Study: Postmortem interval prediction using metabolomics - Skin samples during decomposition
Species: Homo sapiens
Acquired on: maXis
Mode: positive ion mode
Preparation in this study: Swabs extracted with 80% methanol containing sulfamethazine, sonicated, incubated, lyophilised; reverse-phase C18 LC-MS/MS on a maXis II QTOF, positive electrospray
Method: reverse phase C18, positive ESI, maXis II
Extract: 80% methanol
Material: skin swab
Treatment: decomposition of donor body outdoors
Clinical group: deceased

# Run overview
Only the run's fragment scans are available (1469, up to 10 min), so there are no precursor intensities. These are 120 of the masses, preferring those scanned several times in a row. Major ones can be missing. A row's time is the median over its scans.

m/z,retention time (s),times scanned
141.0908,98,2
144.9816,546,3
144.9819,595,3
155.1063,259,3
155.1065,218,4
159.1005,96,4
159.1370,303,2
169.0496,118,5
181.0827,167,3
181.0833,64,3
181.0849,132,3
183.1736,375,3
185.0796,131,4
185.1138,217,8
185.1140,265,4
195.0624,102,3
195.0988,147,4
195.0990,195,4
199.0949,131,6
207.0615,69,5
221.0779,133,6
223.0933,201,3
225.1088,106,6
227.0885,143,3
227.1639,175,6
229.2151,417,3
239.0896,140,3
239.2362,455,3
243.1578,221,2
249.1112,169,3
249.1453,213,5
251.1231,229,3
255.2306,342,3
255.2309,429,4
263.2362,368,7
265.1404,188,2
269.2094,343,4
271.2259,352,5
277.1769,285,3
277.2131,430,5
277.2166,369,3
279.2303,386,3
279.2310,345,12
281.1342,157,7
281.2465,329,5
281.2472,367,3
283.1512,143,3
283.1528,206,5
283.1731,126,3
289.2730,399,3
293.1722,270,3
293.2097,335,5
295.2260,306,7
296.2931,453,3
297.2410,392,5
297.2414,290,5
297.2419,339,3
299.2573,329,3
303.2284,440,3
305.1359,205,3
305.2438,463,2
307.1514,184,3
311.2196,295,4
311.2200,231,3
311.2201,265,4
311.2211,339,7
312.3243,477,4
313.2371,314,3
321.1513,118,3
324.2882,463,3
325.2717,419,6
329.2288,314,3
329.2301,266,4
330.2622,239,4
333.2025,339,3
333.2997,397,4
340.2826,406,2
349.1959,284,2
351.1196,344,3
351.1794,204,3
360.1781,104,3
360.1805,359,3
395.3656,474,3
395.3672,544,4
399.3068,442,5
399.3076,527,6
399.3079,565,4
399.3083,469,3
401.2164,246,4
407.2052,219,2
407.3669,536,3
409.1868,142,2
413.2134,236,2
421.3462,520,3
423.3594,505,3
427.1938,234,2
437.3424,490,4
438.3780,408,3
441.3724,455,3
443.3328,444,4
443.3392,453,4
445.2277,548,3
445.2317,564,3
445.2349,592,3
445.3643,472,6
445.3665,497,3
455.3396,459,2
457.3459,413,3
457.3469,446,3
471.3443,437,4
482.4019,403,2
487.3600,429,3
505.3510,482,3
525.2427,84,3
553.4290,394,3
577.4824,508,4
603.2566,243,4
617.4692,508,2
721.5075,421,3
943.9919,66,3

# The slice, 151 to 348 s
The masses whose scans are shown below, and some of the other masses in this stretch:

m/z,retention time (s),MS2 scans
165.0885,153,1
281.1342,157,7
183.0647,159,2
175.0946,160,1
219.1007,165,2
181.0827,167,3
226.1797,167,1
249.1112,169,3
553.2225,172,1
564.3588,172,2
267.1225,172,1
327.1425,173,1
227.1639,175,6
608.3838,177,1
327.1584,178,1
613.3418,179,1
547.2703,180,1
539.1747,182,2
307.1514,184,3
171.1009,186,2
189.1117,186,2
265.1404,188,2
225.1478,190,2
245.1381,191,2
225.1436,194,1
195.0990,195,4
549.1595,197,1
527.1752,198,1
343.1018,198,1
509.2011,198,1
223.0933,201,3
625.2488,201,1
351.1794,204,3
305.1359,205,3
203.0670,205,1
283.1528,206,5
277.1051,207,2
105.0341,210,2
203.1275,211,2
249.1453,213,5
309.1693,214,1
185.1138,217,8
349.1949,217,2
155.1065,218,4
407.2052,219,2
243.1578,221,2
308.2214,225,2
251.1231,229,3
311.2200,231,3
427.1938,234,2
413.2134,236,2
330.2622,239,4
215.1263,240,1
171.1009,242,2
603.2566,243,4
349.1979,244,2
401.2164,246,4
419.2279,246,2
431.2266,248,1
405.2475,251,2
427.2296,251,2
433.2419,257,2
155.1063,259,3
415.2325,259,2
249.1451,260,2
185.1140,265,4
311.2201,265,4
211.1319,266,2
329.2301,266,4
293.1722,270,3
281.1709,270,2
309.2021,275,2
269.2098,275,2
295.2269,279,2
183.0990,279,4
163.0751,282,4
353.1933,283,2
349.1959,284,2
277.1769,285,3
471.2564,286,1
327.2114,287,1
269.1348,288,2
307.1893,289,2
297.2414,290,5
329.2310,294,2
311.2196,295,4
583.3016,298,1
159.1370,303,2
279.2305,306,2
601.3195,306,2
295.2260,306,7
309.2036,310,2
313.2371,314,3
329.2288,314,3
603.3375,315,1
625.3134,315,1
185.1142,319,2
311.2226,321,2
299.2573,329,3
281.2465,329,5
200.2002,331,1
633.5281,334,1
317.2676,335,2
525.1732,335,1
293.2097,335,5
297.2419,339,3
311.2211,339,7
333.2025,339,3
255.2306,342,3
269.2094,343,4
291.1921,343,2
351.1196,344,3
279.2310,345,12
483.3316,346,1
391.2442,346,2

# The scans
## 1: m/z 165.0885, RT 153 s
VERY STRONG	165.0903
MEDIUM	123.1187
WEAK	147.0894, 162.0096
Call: Tentative composition C10H13O2+. This scan alone may not settle the call.

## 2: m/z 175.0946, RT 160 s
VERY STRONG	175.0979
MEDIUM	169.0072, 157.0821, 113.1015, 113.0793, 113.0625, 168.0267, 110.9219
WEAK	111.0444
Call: Composition C8H15O4+; not identified further. This scan alone may not settle the call.

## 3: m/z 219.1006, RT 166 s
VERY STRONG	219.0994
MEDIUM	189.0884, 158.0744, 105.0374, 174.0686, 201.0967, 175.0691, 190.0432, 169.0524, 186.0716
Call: Composition C13H15O3+; not identified further. This scan alone may not settle the call.

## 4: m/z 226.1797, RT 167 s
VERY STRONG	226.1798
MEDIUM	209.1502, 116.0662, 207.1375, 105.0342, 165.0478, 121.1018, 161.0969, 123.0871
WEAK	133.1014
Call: Tentative composition C13H24NO2+.

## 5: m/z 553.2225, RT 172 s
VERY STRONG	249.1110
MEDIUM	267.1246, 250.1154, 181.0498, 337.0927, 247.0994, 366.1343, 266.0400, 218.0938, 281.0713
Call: Tentative composition C27H37O12+. Another ion of the same compound would help confirm this.
Assigned peaks: 337.0927 = C16H17O8+; 267.1246 = C14H19O5+; 249.1110 = C14H17O4+; 247.0994 = C14H15O4+; 181.0498 = C9H9O4+

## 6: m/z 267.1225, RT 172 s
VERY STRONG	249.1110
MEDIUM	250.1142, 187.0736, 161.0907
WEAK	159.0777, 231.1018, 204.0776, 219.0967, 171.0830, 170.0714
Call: C14H19O5+; most likely C14H18O5 as [M+H]+. No structure assigned.
Assigned peaks: 249.1110 = C14H17O4+ (loss of H2O); 231.1018 = C14H15O3+ (loss of 2 H2O); 187.0736 = C12H11O2+

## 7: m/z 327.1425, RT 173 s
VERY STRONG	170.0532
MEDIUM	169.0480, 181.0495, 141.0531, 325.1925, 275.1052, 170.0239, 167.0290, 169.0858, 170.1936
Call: Tentative formulas, best first: C10H24N4O6P+, score 0.09.

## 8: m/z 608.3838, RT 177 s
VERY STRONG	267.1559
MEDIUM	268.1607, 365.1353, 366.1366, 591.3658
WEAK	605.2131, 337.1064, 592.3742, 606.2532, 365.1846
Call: Composition C26H58NO14+; not identified further. Another ion of the same compound would help confirm this. Much of the strong signal is not assigned to this ion.

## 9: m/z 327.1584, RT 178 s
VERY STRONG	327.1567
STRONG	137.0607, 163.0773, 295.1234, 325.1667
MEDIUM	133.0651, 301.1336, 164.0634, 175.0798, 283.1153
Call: Composition C20H23O4+; not identified further.

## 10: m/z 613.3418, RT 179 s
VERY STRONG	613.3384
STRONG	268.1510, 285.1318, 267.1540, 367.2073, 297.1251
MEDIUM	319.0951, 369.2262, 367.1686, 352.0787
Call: [M+Na]+ of C26H54O14; best candidate, uncertain: HO-PEG13-OH, OCCOCCOCCOCCOCCOCCOCCOCCOCCOCCOCCOCCOCCO. Another ion of the same compound would help confirm this.

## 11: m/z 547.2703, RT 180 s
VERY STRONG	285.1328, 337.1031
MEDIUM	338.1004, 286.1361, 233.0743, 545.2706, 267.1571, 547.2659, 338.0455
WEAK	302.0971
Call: Tentative composition C24H44NaO12+. Another ion of the same compound would help confirm this.

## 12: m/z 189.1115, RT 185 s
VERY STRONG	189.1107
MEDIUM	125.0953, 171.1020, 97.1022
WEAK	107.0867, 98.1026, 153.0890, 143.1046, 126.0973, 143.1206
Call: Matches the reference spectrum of Azelaic acid. Formula C9H16O4, ion [M+H]+, structure O=C(O)CCCCCCCC(=O)O. Lipid shorthand: FA 9:1;O2.
Assigned peaks: 189.1107 = C9H17O4+ precursor; 171.1020 = C9H15O3+ (loss of H2O); 125.0953 = C8H13O+ (loss of CH2O2 + H2O); 107.0867 = C8H11+; 97.1022 = C7H13+ (loss of C2H4O4)

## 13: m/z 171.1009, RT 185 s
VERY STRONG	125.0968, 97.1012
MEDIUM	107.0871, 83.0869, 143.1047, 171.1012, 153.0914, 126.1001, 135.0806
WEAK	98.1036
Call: Elutes with scan 12, and the two masses fit one molecule, C9H16O4, as [M+H]+ there and [M+H-H2O]+ here. The ion is then C9H15O3+.
Assigned peaks: 171.1012 = C9H15O3+ precursor; 153.0914 = C9H13O2+ (loss of H2O); 135.0806 = C9H11O+ (loss of 2 H2O); 125.0968 = C8H13O+ (loss of CH2O2); 107.0871 = C8H11+ (loss of CH2O2 + H2O); 97.1012 = C7H13+ (loss of C2H2O3); 83.0869 = C6H11+ (loss of C3H4O3)

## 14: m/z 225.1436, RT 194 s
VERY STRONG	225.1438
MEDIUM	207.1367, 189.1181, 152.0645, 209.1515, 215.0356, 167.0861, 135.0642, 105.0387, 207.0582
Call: No confident match or formula.

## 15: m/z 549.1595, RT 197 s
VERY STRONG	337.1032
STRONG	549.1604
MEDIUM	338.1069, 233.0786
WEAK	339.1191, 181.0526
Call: [M+Na]+ of C24H30O13; a weak lead is COc1cc(C(=O)OCC2OC(Oc3cc(OC)c(OC)c(OC)c3)C(O)C(O)C2O)cc(OC)c1O or something close to it. Another ion of the same compound would help confirm this.
Assigned peaks: 549.1604 = C24H30NaO13+ precursor; 337.1032 = C18H18NaO5+

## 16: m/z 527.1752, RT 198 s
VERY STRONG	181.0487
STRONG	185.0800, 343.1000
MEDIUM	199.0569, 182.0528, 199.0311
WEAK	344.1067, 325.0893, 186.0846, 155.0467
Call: Comes out with scan 15, and together they fit one molecule, C24H30O13, as [M+Na]+ there and [M+H]+ here. [M+H]+ of C24H30O13; a weak lead is COc1cc(C(=O)OCC2OC(Oc3cc(OC)c(OC)c(OC)c3)C(O)C(O)C2O)cc(OC)c1O or something close to it.
Chance of each structure for C24H30O13 [M+H]+: COc1cc(C(=O)OCC2OC(Oc3cc(OC)c(OC)c(OC)c3)C(O)C(O)C2O)cc(OC)c1O (0.12); COc1cc(OC)c(OC2OC(COC(=O)c3cc(OC)c(O)c(OC)c3)C(O)C(O)C2O)c(OC)c1 (in silico) (0.04); other (0.84)
Assigned peaks: 343.1000 = C15H19O9+ (loss of C9H12O4); 325.0893 = C15H17O8+; 185.0800 = C9H13O4+; 181.0487 = C9H9O4+

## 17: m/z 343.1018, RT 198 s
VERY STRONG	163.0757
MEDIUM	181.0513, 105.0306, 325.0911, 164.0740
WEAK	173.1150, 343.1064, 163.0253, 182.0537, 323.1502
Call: C15H19O9+; most likely C15H20O10 as [M+H-H2O]+. No structure assigned. This scan alone may not settle the call.
Chance of each structure for C15H20O10 [M+H-H2O]+: COc1cc(C(=O)OCC2OC(O)C(O)C(O)C2O)cc(OC)c1O (0.42); Benzoic acid + 1O, 2MeO, O-Hex, COc1cc(C(=O)OC2OC(CO)C(O)C(O)C2O)cc(OC)c1O (0.08); COc1cc(C(=O)OC2C(O)OC(CO)C(O)C2O)cc(OC)c1O (0.04); COc1cc(C(=O)OCC(O)C(O)C(O)C(O)C=O)cc(OC)c1O (in silico) (0.03); other (0.43)
Assigned peaks: 343.1064 = C15H19O9+ precursor; 325.0911 = C15H17O8+ (loss of H2O); 181.0513 = C9H9O4+ (loss of C6H10O5); 163.0757 = C10H11O2+ (loss of C5H8O7)

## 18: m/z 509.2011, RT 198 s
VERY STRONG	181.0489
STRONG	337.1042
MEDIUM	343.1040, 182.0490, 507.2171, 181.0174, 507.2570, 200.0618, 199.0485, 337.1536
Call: C25H33O11+; most likely C25H32O11 as [M+H]+. No structure assigned. Class: Tannins. This scan alone may not settle the call.
Assigned peaks: 343.1040 = C15H19O9+ (loss of C10H14O2); 181.0489 = C9H9O4+

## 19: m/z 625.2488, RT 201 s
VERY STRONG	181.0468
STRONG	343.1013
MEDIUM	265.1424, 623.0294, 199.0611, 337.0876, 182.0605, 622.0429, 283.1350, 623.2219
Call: Tentative composition C30H41O14+. Much of the strong signal is not assigned to this ion.

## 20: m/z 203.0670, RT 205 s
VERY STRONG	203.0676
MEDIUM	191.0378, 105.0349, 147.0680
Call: Tentative composition C10H12NaO3+. Another ion of the same compound would help confirm this.

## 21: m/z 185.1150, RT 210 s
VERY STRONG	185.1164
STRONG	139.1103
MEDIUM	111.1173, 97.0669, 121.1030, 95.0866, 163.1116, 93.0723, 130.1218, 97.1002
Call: Composition C10H17O3+; not identified further.
Assigned peaks: 185.1164 = C10H17O3+ precursor; 139.1103 = C9H15O+ (loss of CH2O2); 121.1030 = C9H13+ (loss of CH2O2 + H2O); 111.1173 = C8H15+ (loss of C2H2O3); 97.1002 = C7H13+ (loss of C3H4O3); 95.0866 = C7H11+ (loss of C3H6O3)

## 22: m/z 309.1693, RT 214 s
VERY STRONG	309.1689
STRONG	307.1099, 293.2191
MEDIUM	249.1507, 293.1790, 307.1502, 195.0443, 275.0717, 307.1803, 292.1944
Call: Mass differences fit C2H4O2 to 249.1507.

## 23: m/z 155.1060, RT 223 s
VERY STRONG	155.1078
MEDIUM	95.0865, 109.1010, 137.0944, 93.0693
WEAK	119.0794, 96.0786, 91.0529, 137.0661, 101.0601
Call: Composition C9H15O2+; not identified further. Class: Lactones.
Assigned peaks: 155.1078 = C9H15O2+ precursor; 137.0944 = C9H13O+ (loss of H2O); 109.1010 = C8H13+ (loss of CH2O2); 101.0601 = C5H9O2+ (loss of C4H6); 95.0865 = C7H11+ (loss of C2H4O2); 93.0693 = C7H9+ (loss of C2H6O2); 91.0529 = C7H7+

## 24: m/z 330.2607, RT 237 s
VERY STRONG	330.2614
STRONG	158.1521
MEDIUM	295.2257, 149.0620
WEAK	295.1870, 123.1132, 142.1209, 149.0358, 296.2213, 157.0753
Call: Composition C18H36NO4+; not identified further. This scan alone may not settle the call.

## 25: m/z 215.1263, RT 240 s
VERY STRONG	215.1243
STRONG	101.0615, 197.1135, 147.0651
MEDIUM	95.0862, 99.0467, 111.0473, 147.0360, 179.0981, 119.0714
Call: Mass differences fit C5H8 to 147.0651. By mass alone: 95.0862 C7H11+.

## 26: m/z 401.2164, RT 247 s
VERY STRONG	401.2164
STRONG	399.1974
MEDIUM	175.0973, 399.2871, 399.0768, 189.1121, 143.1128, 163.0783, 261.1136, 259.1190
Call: Tentative composition C20H33O8+. Another ion of the same compound would help confirm this.

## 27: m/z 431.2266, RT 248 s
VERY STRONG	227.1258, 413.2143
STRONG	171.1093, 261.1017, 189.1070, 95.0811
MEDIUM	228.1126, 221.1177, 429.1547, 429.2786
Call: Mass differences fit H2O to 413.2143.

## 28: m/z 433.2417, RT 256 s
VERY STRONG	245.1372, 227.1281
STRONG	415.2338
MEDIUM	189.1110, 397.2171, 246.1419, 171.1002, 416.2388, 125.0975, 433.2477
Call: Tentative composition C21H37O9+.
Assigned peaks: 433.2477 = C21H37O9+ precursor; 415.2338 = C21H35O8+ (loss of H2O); 245.1372 = C12H21O5+ (loss of C9H16O4); 227.1281 = C12H19O4+; 189.1110 = C9H17O4+; 171.1002 = C9H15O3+; 125.0975 = C8H13O+

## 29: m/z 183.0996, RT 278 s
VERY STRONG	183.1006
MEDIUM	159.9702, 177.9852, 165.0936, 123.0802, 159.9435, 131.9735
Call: Tentative composition C10H15O3+. This scan alone may not settle the call.

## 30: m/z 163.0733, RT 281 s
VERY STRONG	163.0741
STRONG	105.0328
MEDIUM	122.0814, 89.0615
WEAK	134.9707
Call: Tentative composition C10H11O2+.
Chance of each structure for C10H10O2 [M+H]+: Allyl benzoate, C=CCOC(=O)c1ccccc1 (0.35); other (0.65)
Assigned peaks: 163.0741 = C10H11O2+ precursor; 105.0328 = C7H5O+ (loss of C3H6O)

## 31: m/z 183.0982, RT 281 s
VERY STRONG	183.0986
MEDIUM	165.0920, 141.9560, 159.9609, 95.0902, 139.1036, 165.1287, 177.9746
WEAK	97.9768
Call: Tentative composition C6H11N6O+. This scan alone may not settle the call.

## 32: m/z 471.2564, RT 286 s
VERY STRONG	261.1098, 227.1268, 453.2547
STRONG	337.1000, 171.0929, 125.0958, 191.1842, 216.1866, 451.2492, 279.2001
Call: Mass differences fit HF to 451.2492.

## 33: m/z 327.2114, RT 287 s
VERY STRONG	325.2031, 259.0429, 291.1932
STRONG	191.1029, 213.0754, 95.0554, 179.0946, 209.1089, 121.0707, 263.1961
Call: Mass differences fit 2 H2O to 291.1932, CH2O2 + H2O to 263.1961.

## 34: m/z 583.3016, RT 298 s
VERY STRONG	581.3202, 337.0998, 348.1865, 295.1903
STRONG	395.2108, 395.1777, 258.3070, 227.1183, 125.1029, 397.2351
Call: Tentative composition C28H48NaO11+. Another ion of the same compound would help confirm this.

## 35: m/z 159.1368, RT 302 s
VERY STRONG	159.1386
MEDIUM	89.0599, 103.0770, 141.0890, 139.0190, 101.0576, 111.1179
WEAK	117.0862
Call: C9H19O2+; most likely C9H18O2 as [M+H]+. No structure assigned.
Chance of each structure for C9H18O2 [M+H]+: 7-methyloctanoic acid, CC(C)CCCCCC(=O)O (0.19); 4-Methyl-octanoic Acid, CCCCC(C)CCC(=O)O (0.05); Perlargonic acid, CCCCCCCCC(=O)O (0.04); 6-methyloctanoic acid, CCC(C)CCCCC(=O)O (0.04); Methyl n-octanoate, CCCCCCCC(=O)OC (0.03); other (0.65)
Assigned peaks: 159.1386 = C9H19O2+ precursor; 111.1179 = C8H15+ (loss of CH4O2); 103.0770 = C5H11O2+ (loss of C4H8)

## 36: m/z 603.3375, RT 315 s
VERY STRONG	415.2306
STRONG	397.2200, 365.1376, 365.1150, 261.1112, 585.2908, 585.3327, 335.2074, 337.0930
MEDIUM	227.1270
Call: Tentative composition C30H51O12+.
Assigned peaks: 585.3327 = C30H49O11+ (loss of H2O); 415.2306 = C21H35O8+ (loss of C9H16O4); 397.2200 = C21H33O7+; 335.2074 = C16H31O7+; 261.1112 = C15H17O4+; 227.1270 = C12H19O4+

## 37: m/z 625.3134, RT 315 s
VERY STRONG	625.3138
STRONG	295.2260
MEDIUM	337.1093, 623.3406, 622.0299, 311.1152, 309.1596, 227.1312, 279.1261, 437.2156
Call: Tentative composition C30H50NaO12+. Another ion of the same compound would help confirm this.

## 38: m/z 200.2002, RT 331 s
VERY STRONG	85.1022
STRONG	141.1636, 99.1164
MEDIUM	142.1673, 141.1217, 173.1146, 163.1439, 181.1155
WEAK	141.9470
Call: Composition C12H26NO+; not identified further.
Assigned peaks: 141.1636 = C10H21+ (loss of C2H5NO); 99.1164 = C7H15+ (loss of C5H11NO); 85.1022 = C6H13+ (loss of C6H13NO)

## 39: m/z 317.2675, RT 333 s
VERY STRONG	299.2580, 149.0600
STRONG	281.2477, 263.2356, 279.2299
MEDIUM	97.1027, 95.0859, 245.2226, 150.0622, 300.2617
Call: Composition C18H37O4+; not identified further.
Assigned peaks: 299.2580 = C18H35O3+ (loss of H2O); 281.2477 = C18H33O2+ (loss of 2 H2O); 263.2356 = C18H31O+ (loss of 3 H2O); 97.1027 = C7H13+; 95.0859 = C7H11+

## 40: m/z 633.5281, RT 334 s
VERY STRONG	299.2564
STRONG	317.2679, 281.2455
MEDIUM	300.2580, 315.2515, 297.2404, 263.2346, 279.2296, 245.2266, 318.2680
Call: Composition C36H73O8+; not identified further. Class: Fatty Acyls.
Assigned peaks: 317.2679 = C18H37O4+; 315.2515 = C18H35O4+; 299.2564 = C18H35O3+; 297.2404 = C18H33O3+; 281.2455 = C18H33O2+; 279.2296 = C18H31O2+; 263.2346 = C18H31O+; 245.2266 = C18H29+

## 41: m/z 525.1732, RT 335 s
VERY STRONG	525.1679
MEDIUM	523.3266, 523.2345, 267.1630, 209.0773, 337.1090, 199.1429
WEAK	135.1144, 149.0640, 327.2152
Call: Composition C26H30NaO10+; not identified further. Another ion of the same compound would help confirm this.

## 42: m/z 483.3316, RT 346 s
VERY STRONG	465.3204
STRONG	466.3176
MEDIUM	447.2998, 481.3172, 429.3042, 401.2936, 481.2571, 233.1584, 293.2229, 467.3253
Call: Mass differences fit H2O to 465.3204, 3 H2O to 429.3042.

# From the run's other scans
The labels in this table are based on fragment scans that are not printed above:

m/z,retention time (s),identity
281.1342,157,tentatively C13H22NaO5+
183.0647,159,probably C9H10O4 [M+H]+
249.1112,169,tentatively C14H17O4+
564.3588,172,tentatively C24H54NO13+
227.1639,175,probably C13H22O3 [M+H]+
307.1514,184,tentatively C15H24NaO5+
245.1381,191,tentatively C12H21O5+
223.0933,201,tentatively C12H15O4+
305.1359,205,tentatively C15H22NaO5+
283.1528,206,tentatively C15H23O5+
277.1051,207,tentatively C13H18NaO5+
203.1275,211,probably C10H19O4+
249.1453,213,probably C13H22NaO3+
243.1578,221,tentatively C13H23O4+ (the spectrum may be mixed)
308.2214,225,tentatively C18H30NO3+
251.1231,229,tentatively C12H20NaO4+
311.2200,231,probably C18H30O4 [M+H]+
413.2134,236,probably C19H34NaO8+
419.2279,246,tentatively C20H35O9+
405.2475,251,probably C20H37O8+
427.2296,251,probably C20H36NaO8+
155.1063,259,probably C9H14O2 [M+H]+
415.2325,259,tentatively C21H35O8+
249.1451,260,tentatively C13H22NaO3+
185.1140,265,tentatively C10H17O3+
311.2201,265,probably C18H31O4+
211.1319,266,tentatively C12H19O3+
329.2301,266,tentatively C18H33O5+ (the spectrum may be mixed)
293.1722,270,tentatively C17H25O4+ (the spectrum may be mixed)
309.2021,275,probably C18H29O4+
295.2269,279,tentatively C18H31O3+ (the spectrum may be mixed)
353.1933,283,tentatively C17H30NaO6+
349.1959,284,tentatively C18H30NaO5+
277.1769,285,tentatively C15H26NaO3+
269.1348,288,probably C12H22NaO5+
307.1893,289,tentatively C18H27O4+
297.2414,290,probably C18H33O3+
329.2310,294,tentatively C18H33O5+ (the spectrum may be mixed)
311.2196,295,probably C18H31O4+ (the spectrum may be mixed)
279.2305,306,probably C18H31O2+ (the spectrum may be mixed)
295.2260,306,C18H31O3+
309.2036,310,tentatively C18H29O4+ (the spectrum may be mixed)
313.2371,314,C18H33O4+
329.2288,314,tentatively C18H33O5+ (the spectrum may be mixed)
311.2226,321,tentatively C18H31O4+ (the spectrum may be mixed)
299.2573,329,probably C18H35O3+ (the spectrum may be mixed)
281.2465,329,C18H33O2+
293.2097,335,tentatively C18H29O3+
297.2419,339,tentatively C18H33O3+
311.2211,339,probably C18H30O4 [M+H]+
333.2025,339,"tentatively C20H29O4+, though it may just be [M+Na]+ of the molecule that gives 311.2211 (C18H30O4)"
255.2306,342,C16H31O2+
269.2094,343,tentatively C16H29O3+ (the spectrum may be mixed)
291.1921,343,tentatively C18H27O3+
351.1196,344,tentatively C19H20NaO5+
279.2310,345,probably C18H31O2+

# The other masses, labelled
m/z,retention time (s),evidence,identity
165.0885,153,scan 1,tentatively C10H13O2+
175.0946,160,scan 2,probably C8H15O4+
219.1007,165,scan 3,probably C13H15O3+
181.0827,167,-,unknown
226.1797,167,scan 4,tentatively C13H24NO2+
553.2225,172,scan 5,tentatively C27H37O12+
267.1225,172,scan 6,probably C14H18O5 [M+H]+
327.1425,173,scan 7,unknown
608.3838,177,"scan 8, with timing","probably [M+NH4]+ of the molecule that gives 613.3418 (tentatively HO-PEG13-OH), usually a lab contaminant"
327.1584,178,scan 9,probably C20H23O4+
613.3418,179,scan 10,"tentatively HO-PEG13-OH, C26H54O14 [M+Na]+, usually a lab contaminant"
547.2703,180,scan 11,tentatively C24H44NaO12+
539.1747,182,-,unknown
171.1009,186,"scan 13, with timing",probably [M+H-H2O]+ of the molecule that gives 189.1117 (putatively Azelaic acid)
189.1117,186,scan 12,"putatively Azelaic acid, C9H16O4 [M+H]+"
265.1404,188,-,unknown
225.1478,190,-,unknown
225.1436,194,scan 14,unknown
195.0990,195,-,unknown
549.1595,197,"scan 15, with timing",probably [M+Na]+ of the molecule that gives 527.1752 (C24H30O13)
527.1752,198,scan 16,"tentatively COc1cc(C(=O)OCC2OC(Oc3cc(OC)c(OC)c(OC)c3)C(O)C(O)C2O)cc(OC)c1O or an isomer, C24H30O13 [M+H]+"
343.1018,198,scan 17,probably C15H20O10 [M+H-H2O]+
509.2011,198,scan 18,probably C25H32O11 [M+H]+
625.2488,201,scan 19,tentatively C30H41O14+ (the spectrum may be mixed)
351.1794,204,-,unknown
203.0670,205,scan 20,tentatively C10H12NaO3+
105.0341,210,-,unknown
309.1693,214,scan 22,unknown
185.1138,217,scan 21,C10H17O3+
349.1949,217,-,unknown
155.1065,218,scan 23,C9H15O2+
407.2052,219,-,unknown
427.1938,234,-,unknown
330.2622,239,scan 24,probably C18H36NO4+
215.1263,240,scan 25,unknown
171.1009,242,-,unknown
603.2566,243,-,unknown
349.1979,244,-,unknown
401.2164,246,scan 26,tentatively C20H33O8+
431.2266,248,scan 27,unknown
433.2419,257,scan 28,tentatively C21H37O9+
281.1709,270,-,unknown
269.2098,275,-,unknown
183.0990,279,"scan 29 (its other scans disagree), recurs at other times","tentatively C10H15O3+ (perhaps background, or a peak's tail)"
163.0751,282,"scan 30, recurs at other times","tentatively C10H11O2+ (perhaps background, or a peak's tail)"
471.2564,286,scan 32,unknown
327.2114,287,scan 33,unknown
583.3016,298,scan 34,tentatively C28H48NaO11+
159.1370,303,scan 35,probably C9H18O2 [M+H]+
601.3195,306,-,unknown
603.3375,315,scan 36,tentatively C30H51O12+
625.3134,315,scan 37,tentatively C30H50NaO12+
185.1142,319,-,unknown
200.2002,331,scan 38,C12H26NO+
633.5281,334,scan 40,C36H73O8+
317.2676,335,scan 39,C18H37O4+
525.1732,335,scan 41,probably C26H30NaO10+
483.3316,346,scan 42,unknown
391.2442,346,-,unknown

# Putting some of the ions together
- At 179 s, 2 masses probably come from one molecule, tentatively HO-PEG13-OH (C26H54O14), usually a lab contaminant: 613.3418 [M+Na]+ and 608.3838 [M+NH4]+.
- At 186 s, 2 masses probably come from one molecule, putatively Azelaic acid (C9H16O4): 189.1117 [M+H]+ and 171.1009 [M+H-H2O]+.
- At 198 s, 2 masses probably come from one molecule, tentatively COc1cc(C(=O)OCC2OC(Oc3cc(OC)c(OC)c(OC)c3)C(O)C(O)C2O)cc(OC)c1O or an isomer (C24H30O13): 527.1752 [M+H]+ and 549.1595 [M+Na]+.